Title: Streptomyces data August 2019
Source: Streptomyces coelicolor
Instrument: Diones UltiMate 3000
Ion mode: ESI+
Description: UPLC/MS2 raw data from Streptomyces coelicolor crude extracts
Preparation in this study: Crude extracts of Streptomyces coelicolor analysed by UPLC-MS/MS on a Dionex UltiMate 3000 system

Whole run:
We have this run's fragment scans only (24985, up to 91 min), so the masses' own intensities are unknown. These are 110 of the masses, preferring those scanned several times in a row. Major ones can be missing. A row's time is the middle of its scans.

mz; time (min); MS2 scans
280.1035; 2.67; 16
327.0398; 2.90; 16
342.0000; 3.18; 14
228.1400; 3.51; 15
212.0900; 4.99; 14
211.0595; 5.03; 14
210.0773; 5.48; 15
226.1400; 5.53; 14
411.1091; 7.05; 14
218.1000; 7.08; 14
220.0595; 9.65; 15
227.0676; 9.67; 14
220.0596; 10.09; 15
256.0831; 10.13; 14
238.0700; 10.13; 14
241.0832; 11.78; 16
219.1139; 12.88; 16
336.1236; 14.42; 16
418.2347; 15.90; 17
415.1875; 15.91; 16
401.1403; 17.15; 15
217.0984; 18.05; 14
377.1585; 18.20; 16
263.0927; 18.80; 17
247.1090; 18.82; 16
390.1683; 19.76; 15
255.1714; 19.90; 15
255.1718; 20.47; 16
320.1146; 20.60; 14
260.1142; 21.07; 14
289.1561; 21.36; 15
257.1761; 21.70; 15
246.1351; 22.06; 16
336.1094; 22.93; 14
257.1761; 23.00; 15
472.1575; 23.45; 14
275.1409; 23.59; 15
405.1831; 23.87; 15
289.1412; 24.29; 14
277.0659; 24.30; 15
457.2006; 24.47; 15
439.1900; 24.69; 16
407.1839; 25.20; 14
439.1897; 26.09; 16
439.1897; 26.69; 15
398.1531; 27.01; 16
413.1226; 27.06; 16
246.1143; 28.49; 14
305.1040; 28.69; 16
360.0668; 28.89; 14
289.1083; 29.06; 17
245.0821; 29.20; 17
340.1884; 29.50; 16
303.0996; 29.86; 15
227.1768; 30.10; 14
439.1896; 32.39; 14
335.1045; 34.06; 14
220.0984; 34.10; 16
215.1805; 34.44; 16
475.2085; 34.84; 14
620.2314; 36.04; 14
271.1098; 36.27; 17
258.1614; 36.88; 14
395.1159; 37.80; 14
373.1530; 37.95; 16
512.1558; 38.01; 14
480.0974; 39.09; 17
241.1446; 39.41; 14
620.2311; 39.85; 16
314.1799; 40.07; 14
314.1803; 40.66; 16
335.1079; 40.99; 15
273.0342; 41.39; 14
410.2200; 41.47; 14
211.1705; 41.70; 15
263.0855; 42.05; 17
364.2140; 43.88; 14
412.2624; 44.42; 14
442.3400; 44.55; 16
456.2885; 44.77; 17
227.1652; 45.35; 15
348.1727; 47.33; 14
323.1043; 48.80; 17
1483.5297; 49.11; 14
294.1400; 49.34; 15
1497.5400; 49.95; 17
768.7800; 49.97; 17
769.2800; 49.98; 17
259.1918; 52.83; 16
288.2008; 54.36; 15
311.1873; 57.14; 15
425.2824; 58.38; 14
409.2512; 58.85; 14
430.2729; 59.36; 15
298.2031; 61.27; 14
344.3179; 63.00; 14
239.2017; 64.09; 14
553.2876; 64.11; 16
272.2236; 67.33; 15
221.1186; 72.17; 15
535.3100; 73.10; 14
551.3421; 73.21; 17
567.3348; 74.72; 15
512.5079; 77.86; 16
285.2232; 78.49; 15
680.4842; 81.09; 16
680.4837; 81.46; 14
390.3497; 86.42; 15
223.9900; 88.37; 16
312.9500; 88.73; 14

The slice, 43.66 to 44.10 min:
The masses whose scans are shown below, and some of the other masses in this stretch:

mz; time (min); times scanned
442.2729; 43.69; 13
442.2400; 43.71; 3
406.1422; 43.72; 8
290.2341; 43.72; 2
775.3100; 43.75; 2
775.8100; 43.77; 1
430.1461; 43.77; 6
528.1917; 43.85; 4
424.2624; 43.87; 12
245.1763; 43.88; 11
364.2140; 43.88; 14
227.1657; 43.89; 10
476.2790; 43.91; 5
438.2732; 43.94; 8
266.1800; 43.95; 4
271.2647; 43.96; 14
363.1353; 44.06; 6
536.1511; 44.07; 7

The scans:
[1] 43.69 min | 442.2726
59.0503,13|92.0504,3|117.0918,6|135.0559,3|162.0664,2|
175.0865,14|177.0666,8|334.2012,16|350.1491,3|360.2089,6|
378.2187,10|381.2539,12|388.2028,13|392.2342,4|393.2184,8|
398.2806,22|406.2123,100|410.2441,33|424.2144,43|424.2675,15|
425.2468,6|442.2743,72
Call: Ion formula probably C25H36N3O4+.

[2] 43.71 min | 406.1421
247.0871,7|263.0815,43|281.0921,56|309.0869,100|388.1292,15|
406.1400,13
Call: C22H20N3O5+; most likely C22H19N3O5 as [M+H]+. No structure assigned. Estimated probability 0.96.
Peak assignments:
m/z 247.0871 C16H11N2O+ loss of C6H9NO4
m/z 263.0815 C16H11N2O2+ loss of C6H9NO3
m/z 281.0921 C16H13N2O3+ loss of C6H7NO2
m/z 309.0869 C17H13N2O4+ loss of C5H7NO
m/z 388.1292 C22H18N3O4+ loss of H2O
m/z 406.1400 C22H20N3O5+ (precursor)
Ranked candidates for C22H19N3O5 [M+H]+:
0.21 O=C(O)C1CCCN1C(=O)c1cc2c([nH]c3ccccc32)c(-c2ccc(CO)o2)n1 (in silico)
0.79 something else

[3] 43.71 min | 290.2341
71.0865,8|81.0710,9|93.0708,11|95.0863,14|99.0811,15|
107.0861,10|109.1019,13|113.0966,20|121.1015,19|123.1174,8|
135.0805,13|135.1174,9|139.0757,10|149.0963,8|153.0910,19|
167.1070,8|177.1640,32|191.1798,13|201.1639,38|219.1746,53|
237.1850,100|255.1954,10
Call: C15H32NO4+; most likely C15H28O4 as [M+NH4]+. No structure assigned. Estimated probability 0.99.
Peak assignments:
m/z 71.0865 C5H11+
m/z 81.0710 C6H9+
m/z 93.0708 C7H9+
m/z 95.0863 C7H11+
m/z 99.0811 C6H11O+ loss of C9H21NO3
m/z 107.0861 C8H11+
m/z 109.1019 C8H13+
m/z 113.0966 C7H13O+ loss of C8H19NO3
m/z 121.1015 C9H13+
m/z 123.1174 C9H15+
m/z 135.0805 C9H11O+
m/z 135.1174 C10H15+
m/z 139.0757 C8H11O2+
m/z 149.0963 C10H13O+
m/z 153.0910 C9H13O2+
m/z 177.1640 C13H21+
m/z 191.1798 C14H23+
m/z 201.1639 C15H21+
m/z 219.1746 C15H23O+
m/z 237.1850 C15H25O2+ loss of 2 H2O + NH3
m/z 255.1954 C15H27O3+ loss of H2O + NH3

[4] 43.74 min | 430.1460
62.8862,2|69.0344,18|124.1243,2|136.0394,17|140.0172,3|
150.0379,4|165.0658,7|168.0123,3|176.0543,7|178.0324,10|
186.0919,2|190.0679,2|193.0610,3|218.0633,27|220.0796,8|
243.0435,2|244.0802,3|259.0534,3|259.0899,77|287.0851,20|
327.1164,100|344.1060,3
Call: Tentative formulas, best first: C21H24N3O5S+ 0.58. Top candidate: [M+H]+ of C21H23N3O5S. Under C21H24N3O5S+: fragment formulas: 327.1164 C18H19N2O2S+, 287.0851 C15H15N2O2S+, 259.0899 C14H15N2OS+, 220.0796 C12H14NOS+, 218.0633 C12H12NOS+, 178.0324 C9H8NOS+, 176.0543 C10H10NS+, 165.0658 C8H9N2O2+, 136.0394 C7H6NO2+, 69.0344 C4H5O+. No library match.

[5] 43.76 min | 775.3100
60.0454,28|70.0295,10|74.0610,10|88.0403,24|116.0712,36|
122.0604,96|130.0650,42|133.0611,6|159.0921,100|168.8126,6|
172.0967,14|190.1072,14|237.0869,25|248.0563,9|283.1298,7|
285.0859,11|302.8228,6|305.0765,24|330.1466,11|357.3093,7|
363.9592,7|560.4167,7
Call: Fragments with one fitting formula: 159.0921 C10H11N2+, 130.0650 C9H8N+, 116.0712 C5H10NO2+, 88.0403 C3H6NO2+, 74.0610 C3H8NO+, 70.0295 C3H4NO+, 60.0454 C2H6NO+. Often a marker: 159.0921 (tryptophan immonium), 130.0650 (indole methylene); isomers are possible. Formula: undetermined. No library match.

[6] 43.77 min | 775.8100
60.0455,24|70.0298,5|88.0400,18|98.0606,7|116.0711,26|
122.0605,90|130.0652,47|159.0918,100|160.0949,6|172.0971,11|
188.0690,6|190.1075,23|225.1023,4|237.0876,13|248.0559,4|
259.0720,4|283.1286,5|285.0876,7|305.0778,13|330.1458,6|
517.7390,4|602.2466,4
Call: Fragments with one fitting formula: 159.0918 C10H11N2+, 130.0652 C9H8N+, 122.0605 C7H8NO+, 116.0711 C5H10NO2+, 98.0606 C5H8NO+, 88.0400 C3H6NO2+, 60.0455 C2H6NO+. Often a marker: 159.0918 (tryptophan immonium), 130.0652 (indole methylene); isomers are possible. Formula: undetermined. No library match.

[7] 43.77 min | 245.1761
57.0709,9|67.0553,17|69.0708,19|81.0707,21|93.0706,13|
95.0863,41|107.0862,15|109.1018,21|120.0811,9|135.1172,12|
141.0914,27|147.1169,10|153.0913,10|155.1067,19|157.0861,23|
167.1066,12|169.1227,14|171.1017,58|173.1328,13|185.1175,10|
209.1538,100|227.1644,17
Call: C13H25O4+; most likely C13H24O4 as [M+H]+. No structure assigned. Estimated probability 0.93.
Peak assignments:
m/z 57.0709 C4H9+ loss of C9H16O4
m/z 67.0553 C5H7+ loss of C8H18O4
m/z 69.0708 C5H9+ loss of C8H16O4
m/z 81.0707 C6H9+ loss of C7H16O4
m/z 93.0706 C7H9+
m/z 95.0863 C7H11+ loss of C6H14O4
m/z 107.0862 C8H11+
m/z 109.1018 C8H13+ loss of C5H12O4
m/z 135.1172 C10H15+
m/z 141.0914 C8H13O2+ loss of C5H12O2
m/z 147.1169 C11H15+
m/z 155.1067 C9H15O2+ loss of C4H10O2
m/z 157.0861 C8H13O3+ loss of C5H12O
m/z 167.1066 C10H15O2+
m/z 169.1227 C10H17O2+ loss of C3H8O2
m/z 171.1017 C9H15O3+ loss of C4H10O
m/z 173.1328 C13H17+
m/z 185.1175 C10H17O3+ loss of C3H8O
m/z 209.1538 C13H21O2+ loss of 2 H2O
m/z 227.1644 C13H23O3+ loss of H2O

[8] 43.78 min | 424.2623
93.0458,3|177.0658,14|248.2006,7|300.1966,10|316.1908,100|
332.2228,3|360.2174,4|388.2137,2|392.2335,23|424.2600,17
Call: The ion is C25H34N3O3+. Estimated probability 1.00.
Peak assignments:
m/z 177.0658 C9H9N2O2+
m/z 248.2006 C16H26NO+ loss of C9H8N2O2
m/z 300.1966 C19H26NO2+ loss of C6H8N2O
m/z 316.1908 C19H26NO3+ loss of C6H8N2
m/z 392.2335 C24H30N3O2+ loss of CH4O
m/z 424.2600 C25H34N3O3+ (precursor)

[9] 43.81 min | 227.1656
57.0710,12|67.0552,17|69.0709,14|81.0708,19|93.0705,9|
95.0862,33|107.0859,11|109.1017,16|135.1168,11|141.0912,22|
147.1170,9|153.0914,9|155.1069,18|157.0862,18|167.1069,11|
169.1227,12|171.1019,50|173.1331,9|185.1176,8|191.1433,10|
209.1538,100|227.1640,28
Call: Elutes with scan 7, and together they fit one molecule, C13H24O4, as [M+H]+ there and [M+H-H2O]+ here. That would make the ion C13H23O3+.
Peak assignments:
m/z 57.0710 C4H9+ loss of C9H14O3
m/z 67.0552 C5H7+ loss of C8H16O3
m/z 69.0709 C5H9+ loss of C8H14O3
m/z 81.0708 C6H9+ loss of C7H14O3
m/z 93.0705 C7H9+ loss of C6H14O3
m/z 95.0862 C7H11+ loss of C6H12O3
m/z 107.0859 C8H11+ loss of C5H12O3
m/z 109.1017 C8H13+ loss of C5H10O3
m/z 135.1168 C10H15+ loss of C3H8O3
m/z 141.0912 C8H13O2+ loss of C5H10O
m/z 147.1170 C11H15+
m/z 153.0914 C9H13O2+ loss of C4H10O
m/z 155.1069 C9H15O2+ loss of C4H8O
m/z 157.0862 C8H13O3+ loss of C5H10
m/z 167.1069 C10H15O2+ loss of C3H8O
m/z 169.1227 C10H17O2+ loss of C3H6O
m/z 171.1019 C9H15O3+ loss of C4H8
m/z 173.1331 C13H17+ loss of 3 H2O
m/z 185.1176 C10H17O3+ loss of C3H6
m/z 191.1433 C13H19O+ loss of 2 H2O
m/z 209.1538 C13H21O2+ loss of H2O
m/z 227.1640 C13H23O3+ (precursor)

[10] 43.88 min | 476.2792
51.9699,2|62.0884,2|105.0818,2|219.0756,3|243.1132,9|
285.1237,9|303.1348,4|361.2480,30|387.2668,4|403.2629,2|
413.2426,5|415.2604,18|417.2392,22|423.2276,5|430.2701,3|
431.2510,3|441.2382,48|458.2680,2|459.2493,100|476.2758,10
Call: Ion formula probably C25H38N3O6+. Estimated probability 0.80.
Peak assignments:
m/z 243.1132 C14H15N2O2+
m/z 285.1237 C16H17N2O3+ loss of C9H21NO3
m/z 361.2480 C21H33N2O3+ loss of C4H5NO3
m/z 413.2426 C24H33N2O4+ loss of CH5NO2
m/z 415.2604 C24H35N2O4+ loss of CH3NO2
m/z 417.2392 C23H33N2O5+ loss of C2H5NO
m/z 423.2276 C25H31N2O4+ loss of 2 H2O + NH3
m/z 441.2382 C25H33N2O5+ loss of H2O + NH3
m/z 459.2493 C25H35N2O6+ loss of NH3
m/z 476.2758 C25H38N3O6+ (precursor)

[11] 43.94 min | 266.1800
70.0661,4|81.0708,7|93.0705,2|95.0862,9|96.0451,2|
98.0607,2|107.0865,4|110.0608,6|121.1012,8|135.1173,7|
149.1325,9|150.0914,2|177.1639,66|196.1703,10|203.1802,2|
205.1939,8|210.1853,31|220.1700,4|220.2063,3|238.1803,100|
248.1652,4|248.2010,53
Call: Formula: undetermined. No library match.

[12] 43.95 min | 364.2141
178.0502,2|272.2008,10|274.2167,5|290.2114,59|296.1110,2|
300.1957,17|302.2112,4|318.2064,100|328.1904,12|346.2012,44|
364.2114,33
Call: C20H30NO5+; most likely C20H29NO5 as [M+H]+. No structure assigned. Estimated probability 0.90.
Peak assignments:
m/z 272.2008 C18H26NO+ loss of C2H4O4
m/z 274.2167 C18H28NO+ loss of C2H2O4
m/z 290.2114 C18H28NO2+ loss of C2H2O3
m/z 300.1957 C19H26NO2+ loss of CH2O2 + H2O
m/z 302.2112 C19H28NO2+ loss of CH2O3
m/z 318.2064 C19H28NO3+ loss of CH2O2
m/z 328.1904 C20H26NO3+ loss of 2 H2O
m/z 346.2012 C20H28NO4+ loss of H2O
m/z 364.2114 C20H30NO5+ (precursor)
Ranked candidates for C20H29NO5 [M+H]+:
0.16 CCCCCCCCCCCC1=C(O)C(=O)C2=C(NC(C(=O)O)C2)C1=O (in silico)
0.84 something else

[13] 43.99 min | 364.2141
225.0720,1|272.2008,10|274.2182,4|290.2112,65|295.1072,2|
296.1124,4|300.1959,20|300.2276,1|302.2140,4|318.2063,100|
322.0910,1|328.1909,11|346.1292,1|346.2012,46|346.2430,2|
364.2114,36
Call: C20H30NO5+; most likely C20H29NO5 as [M+H]+. No structure assigned. Estimated probability 0.90.
Peak assignments:
m/z 272.2008 C18H26NO+ loss of C2H4O4
m/z 274.2182 C18H28NO+ loss of C2H2O4
m/z 290.2112 C18H28NO2+ loss of C2H2O3
m/z 300.1959 C19H26NO2+ loss of CH2O2 + H2O
m/z 302.2140 C19H28NO2+ loss of CH2O3
m/z 318.2063 C19H28NO3+ loss of CH2O2
m/z 328.1909 C20H26NO3+ loss of 2 H2O
m/z 346.2012 C20H28NO4+ loss of H2O
m/z 364.2114 C20H30NO5+ (precursor)
Ranked candidates for C20H29NO5 [M+H]+:
0.16 CCCCCCCCCCCC1=C(O)C(=O)C2=C(NC(C(=O)O)C2)C1=O (in silico)
0.84 something else

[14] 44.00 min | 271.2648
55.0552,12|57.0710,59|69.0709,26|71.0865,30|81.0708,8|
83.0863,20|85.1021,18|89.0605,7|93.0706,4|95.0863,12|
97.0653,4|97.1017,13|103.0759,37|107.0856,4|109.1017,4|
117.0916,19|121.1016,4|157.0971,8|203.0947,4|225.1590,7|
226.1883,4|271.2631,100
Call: C17H35O2+; most likely C17H34O2 as [M+H]+. No structure assigned. Estimated probability 0.98.
Peak assignments:
m/z 55.0552 C4H7+
m/z 57.0710 C4H9+
m/z 69.0709 C5H9+
m/z 71.0865 C5H11+
m/z 81.0708 C6H9+
m/z 83.0863 C6H11+ loss of C11H24O2
m/z 85.1021 C6H13+ loss of C11H22O2
m/z 93.0706 C7H9+
m/z 95.0863 C7H11+
m/z 97.0653 C6H9O+
m/z 97.1017 C7H13+ loss of C10H22O2
m/z 103.0759 C5H11O2+ loss of C12H24
m/z 107.0856 C8H11+
m/z 109.1017 C8H13+
m/z 117.0916 C6H13O2+ loss of C11H22
m/z 121.1016 C9H13+
m/z 271.2631 C17H35O2+ (precursor)
Ranked candidates for C17H34O2 [M+H]+:
0.38 Methyl hexadecanoate, CCCCCCCCCCCCCCCC(=O)OC
0.62 something else

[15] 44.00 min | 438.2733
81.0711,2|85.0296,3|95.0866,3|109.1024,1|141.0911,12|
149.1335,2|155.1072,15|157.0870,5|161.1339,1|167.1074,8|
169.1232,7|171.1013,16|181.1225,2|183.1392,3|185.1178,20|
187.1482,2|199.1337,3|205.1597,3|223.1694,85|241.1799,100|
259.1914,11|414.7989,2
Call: Ion formula probably C20H40NO9+. Estimated probability 0.53.
Peak assignments:
m/z 141.0911 C8H13O2+
m/z 155.1072 C9H15O2+
m/z 157.0870 C8H13O3+
m/z 167.1074 C10H15O2+
m/z 169.1232 C10H17O2+
m/z 171.1013 C9H15O3+
m/z 185.1178 C10H17O3+
m/z 223.1694 C14H23O2+
m/z 241.1799 C14H25O3+ loss of C6H15NO6
m/z 259.1914 C14H27O4+ loss of C6H13NO5

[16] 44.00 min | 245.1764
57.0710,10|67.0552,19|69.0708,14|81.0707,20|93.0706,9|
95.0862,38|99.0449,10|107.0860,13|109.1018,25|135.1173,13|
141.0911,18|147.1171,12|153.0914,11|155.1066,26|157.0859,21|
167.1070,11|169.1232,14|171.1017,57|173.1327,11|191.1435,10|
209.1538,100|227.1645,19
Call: C13H25O4+; most likely C13H24O4 as [M+H]+. No structure assigned. Estimated probability 0.93.
Peak assignments:
m/z 57.0710 C4H9+ loss of C9H16O4
m/z 67.0552 C5H7+ loss of C8H18O4
m/z 69.0708 C5H9+ loss of C8H16O4
m/z 81.0707 C6H9+ loss of C7H16O4
m/z 93.0706 C7H9+
m/z 95.0862 C7H11+ loss of C6H14O4
m/z 99.0449 C5H7O2+ loss of C8H18O2
m/z 107.0860 C8H11+
m/z 109.1018 C8H13+ loss of C5H12O4
m/z 135.1173 C10H15+
m/z 141.0911 C8H13O2+ loss of C5H12O2
m/z 147.1171 C11H15+
m/z 155.1066 C9H15O2+ loss of C4H10O2
m/z 157.0859 C8H13O3+ loss of C5H12O
m/z 167.1070 C10H15O2+
m/z 169.1232 C10H17O2+ loss of C3H8O2
m/z 171.1017 C9H15O3+ loss of C4H10O
m/z 173.1327 C13H17+
m/z 191.1435 C13H19O+ loss of 3 H2O
m/z 209.1538 C13H21O2+ loss of 2 H2O
m/z 227.1645 C13H23O3+ loss of H2O

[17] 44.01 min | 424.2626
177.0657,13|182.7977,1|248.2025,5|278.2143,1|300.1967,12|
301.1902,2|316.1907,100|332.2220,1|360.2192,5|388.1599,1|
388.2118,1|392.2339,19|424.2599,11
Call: The ion is C25H34N3O3+. Estimated probability 1.00.
Peak assignments:
m/z 177.0657 C9H9N2O2+
m/z 248.2025 C16H26NO+ loss of C9H8N2O2
m/z 300.1967 C19H26NO2+ loss of C6H8N2O
m/z 316.1907 C19H26NO3+ loss of C6H8N2
m/z 392.2339 C24H30N3O2+ loss of CH4O
m/z 424.2599 C25H34N3O3+ (precursor)

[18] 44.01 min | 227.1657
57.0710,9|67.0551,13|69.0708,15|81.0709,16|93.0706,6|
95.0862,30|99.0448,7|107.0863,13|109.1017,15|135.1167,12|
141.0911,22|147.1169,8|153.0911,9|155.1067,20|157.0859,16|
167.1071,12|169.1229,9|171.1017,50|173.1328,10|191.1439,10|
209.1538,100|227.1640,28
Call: This mass peaks at the same time as that of scan 7, and the two masses fit one molecule, C13H24O4, as [M+H]+ there and [M+H-H2O]+ here. That would make the ion C13H23O3+.
Peak assignments:
m/z 57.0710 C4H9+ loss of C9H14O3
m/z 67.0551 C5H7+ loss of C8H16O3
m/z 69.0708 C5H9+ loss of C8H14O3
m/z 81.0709 C6H9+ loss of C7H14O3
m/z 93.0706 C7H9+ loss of C6H14O3
m/z 95.0862 C7H11+ loss of C6H12O3
m/z 107.0863 C8H11+ loss of C5H12O3
m/z 109.1017 C8H13+ loss of C5H10O3
m/z 135.1167 C10H15+ loss of C3H8O3
m/z 141.0911 C8H13O2+ loss of C5H10O
m/z 153.0911 C9H13O2+ loss of C4H10O
m/z 155.1067 C9H15O2+ loss of C4H8O
m/z 157.0859 C8H13O3+ loss of C5H10
m/z 167.1071 C10H15O2+ loss of C3H8O
m/z 169.1229 C10H17O2+ loss of C3H6O
m/z 171.1017 C9H15O3+ loss of C4H8
m/z 209.1538 C13H21O2+ loss of H2O
m/z 227.1640 C13H23O3+ (precursor)

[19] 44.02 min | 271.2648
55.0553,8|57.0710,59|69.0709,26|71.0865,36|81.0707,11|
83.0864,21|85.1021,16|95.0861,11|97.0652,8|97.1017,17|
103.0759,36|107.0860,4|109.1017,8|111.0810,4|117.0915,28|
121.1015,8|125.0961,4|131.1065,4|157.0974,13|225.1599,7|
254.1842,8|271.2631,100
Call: C17H35O2+; most likely C17H34O2 as [M+H]+. No structure assigned. Estimated probability 0.98.
Peak assignments:
m/z 55.0553 C4H7+
m/z 57.0710 C4H9+
m/z 69.0709 C5H9+
m/z 71.0865 C5H11+
m/z 81.0707 C6H9+
m/z 83.0864 C6H11+ loss of C11H24O2
m/z 85.1021 C6H13+ loss of C11H22O2
m/z 95.0861 C7H11+
m/z 97.0652 C6H9O+
m/z 97.1017 C7H13+ loss of C10H22O2
m/z 103.0759 C5H11O2+ loss of C12H24
m/z 107.0860 C8H11+
m/z 109.1017 C8H13+
m/z 111.0810 C7H11O+
m/z 117.0915 C6H13O2+ loss of C11H22
m/z 121.1015 C9H13+
m/z 125.0961 C8H13O+
m/z 131.1065 C7H15O2+ loss of C10H20
m/z 271.2631 C17H35O2+ (precursor)
Ranked candidates for C17H34O2 [M+H]+:
0.38 Methyl hexadecanoate, CCCCCCCCCCCCCCCC(=O)OC
0.62 something else

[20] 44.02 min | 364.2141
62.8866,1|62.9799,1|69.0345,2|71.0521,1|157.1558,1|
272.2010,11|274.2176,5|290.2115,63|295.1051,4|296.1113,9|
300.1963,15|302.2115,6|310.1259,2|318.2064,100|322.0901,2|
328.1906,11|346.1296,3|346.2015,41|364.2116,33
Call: C20H30NO5+; most likely C20H29NO5 as [M+H]+. No structure assigned. Estimated probability 0.89.
Peak assignments:
m/z 272.2010 C18H26NO+ loss of C2H4O4
m/z 274.2176 C18H28NO+ loss of C2H2O4
m/z 290.2115 C18H28NO2+ loss of C2H2O3
m/z 300.1963 C19H26NO2+ loss of CH2O2 + H2O
m/z 302.2115 C19H28NO2+ loss of CH2O3
m/z 318.2064 C19H28NO3+ loss of CH2O2
m/z 328.1906 C20H26NO3+ loss of 2 H2O
m/z 346.2015 C20H28NO4+ loss of H2O
m/z 364.2116 C20H30NO5+ (precursor)
Ranked candidates for C20H29NO5 [M+H]+:
0.16 CCCCCCCCCCCC1=C(O)C(=O)C2=C(NC(C(=O)O)C2)C1=O (in silico)
0.84 something else

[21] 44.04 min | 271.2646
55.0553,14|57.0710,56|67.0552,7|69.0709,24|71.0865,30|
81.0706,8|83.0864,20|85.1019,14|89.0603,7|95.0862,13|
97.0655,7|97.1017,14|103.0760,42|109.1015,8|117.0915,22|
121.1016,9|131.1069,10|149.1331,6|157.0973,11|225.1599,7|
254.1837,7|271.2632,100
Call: C17H35O2+; most likely C17H34O2 as [M+H]+. No structure assigned. Estimated probability 0.98.
Peak assignments:
m/z 55.0553 C4H7+
m/z 57.0710 C4H9+
m/z 67.0552 C5H7+
m/z 69.0709 C5H9+
m/z 71.0865 C5H11+
m/z 81.0706 C6H9+
m/z 83.0864 C6H11+ loss of C11H24O2
m/z 85.1019 C6H13+ loss of C11H22O2
m/z 95.0862 C7H11+
m/z 97.0655 C6H9O+
m/z 97.1017 C7H13+ loss of C10H22O2
m/z 103.0760 C5H11O2+ loss of C12H24
m/z 109.1015 C8H13+
m/z 117.0915 C6H13O2+ loss of C11H22
m/z 121.1016 C9H13+
m/z 131.1069 C7H15O2+ loss of C10H20
m/z 149.1331 C11H17+
m/z 271.2632 C17H35O2+ (precursor)
Ranked candidates for C17H34O2 [M+H]+:
0.38 Methyl hexadecanoate, CCCCCCCCCCCCCCCC(=O)OC
0.62 something else

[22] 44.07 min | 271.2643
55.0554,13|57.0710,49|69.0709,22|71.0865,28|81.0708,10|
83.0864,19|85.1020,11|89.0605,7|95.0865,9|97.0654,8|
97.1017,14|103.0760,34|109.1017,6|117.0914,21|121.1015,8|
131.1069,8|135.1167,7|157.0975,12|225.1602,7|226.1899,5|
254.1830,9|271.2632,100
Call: C17H35O2+; most likely C17H34O2 as [M+H]+. No structure assigned. Estimated probability 0.98.
Peak assignments:
m/z 57.0710 C4H9+
m/z 69.0709 C5H9+
m/z 71.0865 C5H11+
m/z 81.0708 C6H9+
m/z 83.0864 C6H11+ loss of C11H24O2
m/z 85.1020 C6H13+ loss of C11H22O2
m/z 95.0865 C7H11+
m/z 97.0654 C6H9O+
m/z 97.1017 C7H13+ loss of C10H22O2
m/z 103.0760 C5H11O2+ loss of C12H24
m/z 109.1017 C8H13+
m/z 117.0914 C6H13O2+ loss of C11H22
m/z 121.1015 C9H13+
m/z 131.1069 C7H15O2+ loss of C10H20
m/z 135.1167 C10H15+
m/z 271.2632 C17H35O2+ (precursor)
Ranked candidates for C17H34O2 [M+H]+:
0.38 Methyl hexadecanoate, CCCCCCCCCCCCCCCC(=O)OC
0.62 something else

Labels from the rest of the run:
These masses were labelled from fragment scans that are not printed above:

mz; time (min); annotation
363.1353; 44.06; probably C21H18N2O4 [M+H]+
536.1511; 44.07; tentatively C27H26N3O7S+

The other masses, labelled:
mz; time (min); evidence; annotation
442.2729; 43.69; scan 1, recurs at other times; tentatively C25H36N3O4+ (perhaps background, or a peak's tail)
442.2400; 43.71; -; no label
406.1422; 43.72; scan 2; probably C22H19N3O5 [M+H]+
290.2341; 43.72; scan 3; probably C15H28O4 [M+NH4]+
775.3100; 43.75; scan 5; no label
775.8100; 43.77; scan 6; no label
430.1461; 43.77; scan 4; no label
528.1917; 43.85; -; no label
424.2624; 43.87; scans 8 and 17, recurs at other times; C25H34N3O3+ (perhaps background, or a peak's tail)
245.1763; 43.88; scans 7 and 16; probably C13H24O4 [M+H]+
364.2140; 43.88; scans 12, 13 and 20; probably C20H29NO5 [M+H]+
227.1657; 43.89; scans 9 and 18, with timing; probably [M+H-H2O]+ of the molecule that gives 245.1763 (C13H24O4)
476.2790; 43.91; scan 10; tentatively C25H38N3O6+
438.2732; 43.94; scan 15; tentatively C20H40NO9+
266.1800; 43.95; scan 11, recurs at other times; no label (perhaps background, or a peak's tail)
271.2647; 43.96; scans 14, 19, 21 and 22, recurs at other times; probably C17H34O2 [M+H]+ (perhaps background, or a peak's tail)

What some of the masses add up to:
- At 43.88 min, 2 masses probably come from one molecule, C13H24O4: 245.1763 [M+H]+ and 227.1657 [M+H-H2O]+.